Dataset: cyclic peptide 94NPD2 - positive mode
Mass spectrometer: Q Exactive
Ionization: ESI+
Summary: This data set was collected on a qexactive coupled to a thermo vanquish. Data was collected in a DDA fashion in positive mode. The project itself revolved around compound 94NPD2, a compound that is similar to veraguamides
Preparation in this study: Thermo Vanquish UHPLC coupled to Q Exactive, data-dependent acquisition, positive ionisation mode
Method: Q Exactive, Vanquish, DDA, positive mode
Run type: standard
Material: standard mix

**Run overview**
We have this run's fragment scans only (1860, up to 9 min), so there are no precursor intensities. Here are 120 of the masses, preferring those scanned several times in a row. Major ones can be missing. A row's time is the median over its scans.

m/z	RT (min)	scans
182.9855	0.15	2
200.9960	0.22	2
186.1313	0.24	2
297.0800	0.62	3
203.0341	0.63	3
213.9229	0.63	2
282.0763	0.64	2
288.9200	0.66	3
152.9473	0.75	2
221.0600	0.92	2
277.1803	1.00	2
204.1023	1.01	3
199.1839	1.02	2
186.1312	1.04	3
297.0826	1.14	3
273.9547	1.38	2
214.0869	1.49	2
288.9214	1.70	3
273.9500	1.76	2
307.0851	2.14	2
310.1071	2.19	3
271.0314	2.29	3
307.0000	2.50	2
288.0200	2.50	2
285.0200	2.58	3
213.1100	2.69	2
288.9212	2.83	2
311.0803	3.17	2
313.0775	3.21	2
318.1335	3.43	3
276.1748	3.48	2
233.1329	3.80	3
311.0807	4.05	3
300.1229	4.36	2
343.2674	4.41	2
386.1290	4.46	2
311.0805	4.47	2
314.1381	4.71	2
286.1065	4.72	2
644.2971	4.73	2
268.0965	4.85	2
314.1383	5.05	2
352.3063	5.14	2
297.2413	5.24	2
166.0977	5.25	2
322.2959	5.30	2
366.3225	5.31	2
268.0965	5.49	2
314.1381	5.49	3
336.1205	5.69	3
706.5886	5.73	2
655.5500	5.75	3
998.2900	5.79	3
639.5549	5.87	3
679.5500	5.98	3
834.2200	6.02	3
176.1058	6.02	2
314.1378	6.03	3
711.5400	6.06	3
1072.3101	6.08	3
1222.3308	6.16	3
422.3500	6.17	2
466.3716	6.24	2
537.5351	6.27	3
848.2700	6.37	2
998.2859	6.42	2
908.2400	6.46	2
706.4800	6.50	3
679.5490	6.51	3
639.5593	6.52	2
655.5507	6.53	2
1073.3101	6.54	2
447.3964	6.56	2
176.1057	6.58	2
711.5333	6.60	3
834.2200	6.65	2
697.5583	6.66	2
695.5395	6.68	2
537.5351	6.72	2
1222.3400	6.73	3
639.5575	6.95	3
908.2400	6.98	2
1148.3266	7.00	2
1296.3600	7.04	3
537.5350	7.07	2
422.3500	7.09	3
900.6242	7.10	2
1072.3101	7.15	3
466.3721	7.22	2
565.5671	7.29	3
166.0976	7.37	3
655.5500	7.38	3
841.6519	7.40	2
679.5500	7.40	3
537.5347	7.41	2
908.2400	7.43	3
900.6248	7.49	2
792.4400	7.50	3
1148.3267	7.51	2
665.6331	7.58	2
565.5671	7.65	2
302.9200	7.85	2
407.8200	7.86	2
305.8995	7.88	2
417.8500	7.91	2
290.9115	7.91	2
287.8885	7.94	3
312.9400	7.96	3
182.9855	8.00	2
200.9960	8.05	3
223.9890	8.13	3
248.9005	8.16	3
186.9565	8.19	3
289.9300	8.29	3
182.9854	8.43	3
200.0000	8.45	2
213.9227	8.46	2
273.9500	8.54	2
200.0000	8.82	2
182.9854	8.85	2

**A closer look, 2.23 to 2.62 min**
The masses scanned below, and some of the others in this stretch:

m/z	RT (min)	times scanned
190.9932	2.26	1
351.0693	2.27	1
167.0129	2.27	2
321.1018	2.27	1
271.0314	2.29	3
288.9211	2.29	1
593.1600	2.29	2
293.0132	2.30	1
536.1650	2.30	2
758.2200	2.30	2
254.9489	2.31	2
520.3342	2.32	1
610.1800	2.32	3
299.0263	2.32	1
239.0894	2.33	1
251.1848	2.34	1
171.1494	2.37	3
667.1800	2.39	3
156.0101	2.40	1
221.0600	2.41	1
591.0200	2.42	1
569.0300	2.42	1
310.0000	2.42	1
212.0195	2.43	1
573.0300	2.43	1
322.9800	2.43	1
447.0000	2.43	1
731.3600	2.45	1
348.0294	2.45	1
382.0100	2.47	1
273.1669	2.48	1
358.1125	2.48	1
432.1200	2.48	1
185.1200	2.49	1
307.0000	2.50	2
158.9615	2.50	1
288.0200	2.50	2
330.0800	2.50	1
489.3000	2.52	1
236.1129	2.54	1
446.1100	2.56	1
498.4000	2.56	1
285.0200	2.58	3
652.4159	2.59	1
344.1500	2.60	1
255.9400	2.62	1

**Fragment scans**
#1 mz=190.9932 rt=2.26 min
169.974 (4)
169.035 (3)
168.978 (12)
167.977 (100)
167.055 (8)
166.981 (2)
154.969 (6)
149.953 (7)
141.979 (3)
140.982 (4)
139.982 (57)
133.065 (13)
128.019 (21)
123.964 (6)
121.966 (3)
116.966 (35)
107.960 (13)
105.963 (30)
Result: Reads as inorganic or metal-containing ion. Estimated probability 0.80.

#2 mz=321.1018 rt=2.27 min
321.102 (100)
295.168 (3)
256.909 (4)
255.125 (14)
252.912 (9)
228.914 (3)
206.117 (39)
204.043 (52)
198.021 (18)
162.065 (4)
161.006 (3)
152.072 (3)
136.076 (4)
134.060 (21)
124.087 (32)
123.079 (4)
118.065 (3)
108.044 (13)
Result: Peaks explained: 204.043 C6H10N3O3S+, 124.087 C6H10N3+. [M+H]+ of C14H16N4O3S. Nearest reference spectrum N4-Acetylsulfamethazine, CC(O)=Nc1ccc(S(=O)(=O)Nc2nc(C)cc(C)n2)cc1; the fit is partial, so an isomer is as likely. Compound class: Benzene and substituted derivatives.

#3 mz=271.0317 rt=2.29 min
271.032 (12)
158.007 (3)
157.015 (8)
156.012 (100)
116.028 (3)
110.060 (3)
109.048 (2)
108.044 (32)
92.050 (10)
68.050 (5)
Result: Fragments: 156.012 C6H6NO2S+, 116.028 C3H6N3S+, 108.044 C6H6NO+, 92.050 C6H6N+. C9H10N4O2S2, seen as [M+H]+. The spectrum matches sulfamethizole, Cc1nnc(NS(=O)(=O)c2ccc(N)cc2)s1 (MSI level 2). (Benzenoids > Benzene and substituted derivatives)

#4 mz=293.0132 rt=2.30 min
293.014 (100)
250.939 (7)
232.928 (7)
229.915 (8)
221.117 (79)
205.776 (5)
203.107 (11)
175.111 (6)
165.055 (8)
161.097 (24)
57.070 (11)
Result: Comes out with scan 3, and the two masses fit one molecule, C9H10N4O2S2, as [M+H]+ there and [M+Na]+ here. The ion is then C9H10N4NaO2S2+.

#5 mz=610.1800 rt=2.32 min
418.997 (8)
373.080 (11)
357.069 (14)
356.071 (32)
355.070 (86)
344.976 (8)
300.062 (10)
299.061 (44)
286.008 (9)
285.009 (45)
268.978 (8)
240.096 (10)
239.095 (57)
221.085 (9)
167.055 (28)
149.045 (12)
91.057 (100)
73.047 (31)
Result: Reads as siloxane background ion. Estimated probability 0.95.

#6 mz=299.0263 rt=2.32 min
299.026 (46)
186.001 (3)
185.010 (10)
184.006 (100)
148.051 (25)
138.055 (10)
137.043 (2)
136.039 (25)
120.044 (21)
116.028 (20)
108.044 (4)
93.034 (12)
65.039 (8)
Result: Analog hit: sulfamethizole | Cc1nnc(NS(=O)(=O)c2ccc(N)cc2)s1 | [M+H]+ | delta +27.9949 | +CO. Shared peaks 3, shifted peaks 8. So [M+H]+ of C10H10N4O3S2. The scaffold is a hypothesis.

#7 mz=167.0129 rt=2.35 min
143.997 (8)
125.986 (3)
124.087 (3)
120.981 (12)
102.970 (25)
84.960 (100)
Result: Reads as inorganic or metal-containing ion. Estimated probability 0.80.

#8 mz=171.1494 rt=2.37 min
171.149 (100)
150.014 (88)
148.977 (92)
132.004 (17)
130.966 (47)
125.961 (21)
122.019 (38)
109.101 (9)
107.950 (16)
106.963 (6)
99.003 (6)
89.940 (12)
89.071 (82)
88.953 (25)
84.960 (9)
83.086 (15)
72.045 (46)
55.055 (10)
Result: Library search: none. No confident formula. Small ions: 109.101 C8H13+, 89.071 C3H9N2O+, 83.086 C6H11+, 72.045 C3H6NO+, 55.055 C4H7+.

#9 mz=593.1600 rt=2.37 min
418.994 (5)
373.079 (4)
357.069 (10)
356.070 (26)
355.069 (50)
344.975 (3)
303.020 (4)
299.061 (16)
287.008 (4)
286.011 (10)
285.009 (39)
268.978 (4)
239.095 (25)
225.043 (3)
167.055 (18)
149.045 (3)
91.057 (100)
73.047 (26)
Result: Reads as siloxane background ion. Estimated probability 0.95.

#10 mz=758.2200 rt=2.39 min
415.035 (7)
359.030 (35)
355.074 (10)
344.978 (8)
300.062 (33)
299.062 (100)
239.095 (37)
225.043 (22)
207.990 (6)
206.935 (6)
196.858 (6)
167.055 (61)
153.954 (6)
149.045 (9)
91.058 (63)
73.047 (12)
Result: Reads as siloxane background ion. Estimated probability 0.95.

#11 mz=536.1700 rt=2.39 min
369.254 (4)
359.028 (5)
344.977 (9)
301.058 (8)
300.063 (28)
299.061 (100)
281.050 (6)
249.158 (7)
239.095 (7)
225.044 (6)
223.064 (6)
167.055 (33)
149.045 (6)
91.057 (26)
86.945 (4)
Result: Reads as siloxane background ion. Estimated probability 0.95.

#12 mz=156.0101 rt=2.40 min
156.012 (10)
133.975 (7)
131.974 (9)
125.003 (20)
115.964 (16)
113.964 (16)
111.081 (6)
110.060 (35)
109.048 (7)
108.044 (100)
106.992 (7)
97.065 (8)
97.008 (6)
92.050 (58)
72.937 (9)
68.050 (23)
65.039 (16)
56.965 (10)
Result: Assigned ions: 108.044 C6H6NO+, 92.050 C6H6N+, 68.050 C4H6N+, 65.039 C5H5+. C6H6NO2S+; most likely C6H5NO2S as [M+H]+. No structure assigned. Estimated probability 0.81.

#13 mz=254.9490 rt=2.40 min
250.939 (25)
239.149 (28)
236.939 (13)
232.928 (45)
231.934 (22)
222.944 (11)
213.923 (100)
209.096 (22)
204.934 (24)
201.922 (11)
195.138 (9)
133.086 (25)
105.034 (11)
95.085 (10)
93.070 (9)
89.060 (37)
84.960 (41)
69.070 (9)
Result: Reads as inorganic or metal-containing ion. Estimated probability 0.80.

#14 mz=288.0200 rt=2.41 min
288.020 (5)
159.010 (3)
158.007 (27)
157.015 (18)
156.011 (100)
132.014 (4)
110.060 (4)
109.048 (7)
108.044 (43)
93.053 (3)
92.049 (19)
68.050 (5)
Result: Tentatively Cc1onc(NS(=O)(=O)c2ccc(N)cc2)c1Cl (C10H10ClN3O3S, [M+H]+). Estimated probability 0.67.
Possible structures for C10H10ClN3O3S [M+H]+ (probability): Cc1onc(NS(=O)(=O)c2ccc(N)cc2)c1Cl (0.67) | other (0.33)

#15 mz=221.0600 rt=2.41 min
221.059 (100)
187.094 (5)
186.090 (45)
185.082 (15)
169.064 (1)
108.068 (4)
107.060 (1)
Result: C10H10ClN4+; most likely C10H9ClN4 as [M+H]+. No structure assigned. Estimated probability 0.98.
Possible structures for C10H9ClN4 [M+H]+ (probability): 4-N-(6-chloropyridazin-3-yl)benzene-1,4-diamine, Nc1ccc(Nc2ccc(Cl)nn2)cc1 (0.29) | 4-N-(5-chloropyrimidin-2-yl)benzene-1,4-diamine, Nc1ccc(Nc2ncc(Cl)cn2)cc1 (0.04) | Nc1ccc(Nc2nccc(Cl)n2)cc1 (in silico) (0.03) | other (0.64)

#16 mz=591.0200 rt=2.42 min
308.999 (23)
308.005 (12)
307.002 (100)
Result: Ion formula C20H18Cl2N8NaO4S2+; adduct and structure open. Estimated probability 0.97. Class: Benzene and substituted derivatives.

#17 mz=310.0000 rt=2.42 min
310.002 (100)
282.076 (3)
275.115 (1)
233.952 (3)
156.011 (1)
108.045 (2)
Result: Appears at about the same time as scan 14, and the two masses fit one molecule, C10H10ClN3O3S, as [M+H]+ there and [M+Na]+ here. That would make the ion C10H10ClN3NaO3S+.

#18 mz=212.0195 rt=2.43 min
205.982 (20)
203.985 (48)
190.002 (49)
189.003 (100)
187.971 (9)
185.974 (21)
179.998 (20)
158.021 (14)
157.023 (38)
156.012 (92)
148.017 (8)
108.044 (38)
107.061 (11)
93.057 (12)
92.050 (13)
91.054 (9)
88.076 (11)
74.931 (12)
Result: Likely iron adduct ion: FeC8H14NS+. Estimated probability 0.88.

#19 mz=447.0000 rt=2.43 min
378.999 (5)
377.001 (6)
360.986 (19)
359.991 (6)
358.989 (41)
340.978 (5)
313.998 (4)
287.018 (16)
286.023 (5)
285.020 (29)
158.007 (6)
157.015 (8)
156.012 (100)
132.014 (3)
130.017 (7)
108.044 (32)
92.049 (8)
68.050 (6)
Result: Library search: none. No confident formula. Small ions: 92.049 C6H6N+, 68.050 C4H6N+.

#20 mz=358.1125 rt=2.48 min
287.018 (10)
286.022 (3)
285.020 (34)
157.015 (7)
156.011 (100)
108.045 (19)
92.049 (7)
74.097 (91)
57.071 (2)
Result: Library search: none. No confident formula. Small ions: 92.049 C6H6N+, 74.097 C4H12N+.

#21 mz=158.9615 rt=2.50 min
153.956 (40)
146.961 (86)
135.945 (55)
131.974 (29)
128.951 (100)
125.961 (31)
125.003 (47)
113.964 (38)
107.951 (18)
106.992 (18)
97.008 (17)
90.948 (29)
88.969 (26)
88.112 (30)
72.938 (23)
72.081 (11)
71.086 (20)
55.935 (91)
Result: Reads as salt cluster ion. Estimated probability 0.80.

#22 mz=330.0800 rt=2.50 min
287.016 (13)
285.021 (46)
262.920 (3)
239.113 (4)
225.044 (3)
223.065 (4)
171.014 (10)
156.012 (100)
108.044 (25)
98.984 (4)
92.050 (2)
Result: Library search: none. Candidate ion formulas, none certain: C17H16NO4S+, score 0.59. If right, neutral C17H15NO4S, [M+H]+. Losses from the precursor: C2H7N to 285.021.

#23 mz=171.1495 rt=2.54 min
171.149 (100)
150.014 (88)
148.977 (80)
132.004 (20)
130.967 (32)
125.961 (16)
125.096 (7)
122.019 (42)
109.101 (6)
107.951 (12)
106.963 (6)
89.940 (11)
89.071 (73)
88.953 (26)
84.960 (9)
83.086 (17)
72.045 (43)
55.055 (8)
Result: Best ion formula, uncertain: C9H19N2O+. A better scan would help confirm this. Some main peaks are unassigned, so the spectrum may be mixed.

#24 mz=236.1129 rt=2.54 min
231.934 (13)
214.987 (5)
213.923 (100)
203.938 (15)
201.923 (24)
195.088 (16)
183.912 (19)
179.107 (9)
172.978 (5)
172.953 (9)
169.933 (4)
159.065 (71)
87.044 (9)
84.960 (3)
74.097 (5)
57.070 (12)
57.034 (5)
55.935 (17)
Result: Ion formula C9H18NO6+; adduct and structure open. Some main peaks are unassigned, so the spectrum may be mixed.

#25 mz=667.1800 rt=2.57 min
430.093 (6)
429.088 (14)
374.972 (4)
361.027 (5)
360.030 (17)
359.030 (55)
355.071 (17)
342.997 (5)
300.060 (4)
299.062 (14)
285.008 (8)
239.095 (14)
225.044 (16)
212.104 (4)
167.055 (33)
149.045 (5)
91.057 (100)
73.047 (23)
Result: Reads as siloxane background ion. Estimated probability 0.95.

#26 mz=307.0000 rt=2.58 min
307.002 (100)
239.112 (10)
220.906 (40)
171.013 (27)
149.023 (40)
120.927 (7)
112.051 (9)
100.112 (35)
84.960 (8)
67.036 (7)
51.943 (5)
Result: Ion formula C10H9ClN4NaO2S+; adduct and structure open. Another ion of the same compound would help confirm this.

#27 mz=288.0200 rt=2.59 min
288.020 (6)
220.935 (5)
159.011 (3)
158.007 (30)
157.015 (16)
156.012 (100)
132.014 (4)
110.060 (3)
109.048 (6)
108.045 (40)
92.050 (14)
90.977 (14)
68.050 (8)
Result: Tentatively Cc1onc(NS(=O)(=O)c2ccc(N)cc2)c1Cl (C10H10ClN3O3S, [M+H]+). Estimated probability 0.67.
Possible structures for C10H10ClN3O3S [M+H]+ (probability): Cc1onc(NS(=O)(=O)c2ccc(N)cc2)c1Cl (0.67) | other (0.33)

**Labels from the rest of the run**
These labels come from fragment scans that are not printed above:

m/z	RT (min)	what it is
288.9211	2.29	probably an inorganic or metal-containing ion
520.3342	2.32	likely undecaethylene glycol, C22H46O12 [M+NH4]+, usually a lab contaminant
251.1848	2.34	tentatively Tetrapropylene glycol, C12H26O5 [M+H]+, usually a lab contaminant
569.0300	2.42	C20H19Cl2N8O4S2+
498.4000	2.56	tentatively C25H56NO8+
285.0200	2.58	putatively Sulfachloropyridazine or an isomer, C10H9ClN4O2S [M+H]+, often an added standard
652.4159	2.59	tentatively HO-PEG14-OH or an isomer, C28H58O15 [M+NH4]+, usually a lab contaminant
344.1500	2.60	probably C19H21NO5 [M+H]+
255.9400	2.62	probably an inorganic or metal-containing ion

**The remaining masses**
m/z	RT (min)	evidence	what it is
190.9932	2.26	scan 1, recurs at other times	probably an inorganic or metal-containing ion (perhaps background, or a peak's tail)
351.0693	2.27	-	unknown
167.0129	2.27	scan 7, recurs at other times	probably an inorganic or metal-containing ion (perhaps background, or a peak's tail)
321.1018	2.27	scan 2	tentatively N4-Acetylsulfamethazine or an isomer, C14H16N4O3S [M+H]+
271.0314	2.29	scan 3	putatively sulfamethizole, C9H10N4O2S2 [M+H]+, often an added standard
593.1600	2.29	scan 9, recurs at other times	probably a siloxane background ion (perhaps background, or a peak's tail)
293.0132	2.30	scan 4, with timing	probably [M+Na]+ of the molecule that gives 271.0314 (putatively sulfamethizole), often an added standard
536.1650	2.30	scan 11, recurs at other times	probably a siloxane background ion (perhaps background, or a peak's tail)
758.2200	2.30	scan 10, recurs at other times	probably a siloxane background ion (perhaps background, or a peak's tail)
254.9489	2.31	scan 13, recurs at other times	probably an inorganic or metal-containing ion (perhaps background, or a peak's tail)
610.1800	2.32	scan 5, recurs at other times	probably a siloxane background ion (perhaps background, or a peak's tail)
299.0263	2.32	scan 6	probably C10H10N4O3S2 [M+H]+
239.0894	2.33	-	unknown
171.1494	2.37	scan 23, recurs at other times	tentatively C9H19N2O+ (the spectrum may be mixed) (perhaps background, or a peak's tail)
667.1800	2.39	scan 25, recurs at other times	probably a siloxane background ion (perhaps background, or a peak's tail)
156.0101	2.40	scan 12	probably C6H5NO2S [M+H]+
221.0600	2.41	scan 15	probably C10H9ClN4 [M+H]+
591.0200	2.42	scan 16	C20H18Cl2N8NaO4S2+
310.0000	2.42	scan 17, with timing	probably [M+Na]+ of the molecule that gives 288.0200 (tentatively Cc1onc(NS(=O)(=O)c2ccc(N)cc2)c1Cl), often an added standard
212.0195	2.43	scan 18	probably an iron adduct ion
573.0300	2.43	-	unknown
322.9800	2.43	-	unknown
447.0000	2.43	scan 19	unknown
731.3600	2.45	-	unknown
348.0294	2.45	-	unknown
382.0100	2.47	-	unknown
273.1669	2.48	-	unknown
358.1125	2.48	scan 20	unknown
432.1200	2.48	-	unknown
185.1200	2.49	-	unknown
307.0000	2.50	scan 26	probably C10H9ClN4NaO2S+
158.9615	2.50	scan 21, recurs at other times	probably a salt cluster ion (perhaps background, or a peak's tail)
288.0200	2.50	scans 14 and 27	tentatively Cc1onc(NS(=O)(=O)c2ccc(N)cc2)c1Cl, C10H10ClN3O3S [M+H]+, often an added standard
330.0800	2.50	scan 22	unknown
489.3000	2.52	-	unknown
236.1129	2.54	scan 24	probably C9H18NO6+ (the spectrum may be mixed)
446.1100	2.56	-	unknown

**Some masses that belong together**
- At 2.29 min, 2 masses probably come from one molecule, putatively sulfamethizole (C9H10N4O2S2), often an added standard: 271.0314 [M+H]+ and 293.0132 [M+Na]+.
- At 2.50 min, 2 masses probably come from one molecule, tentatively Cc1onc(NS(=O)(=O)c2ccc(N)cc2)c1Cl (C10H10ClN3O3S), often an added standard: 288.0200 [M+H]+ and 310.0000 [M+Na]+.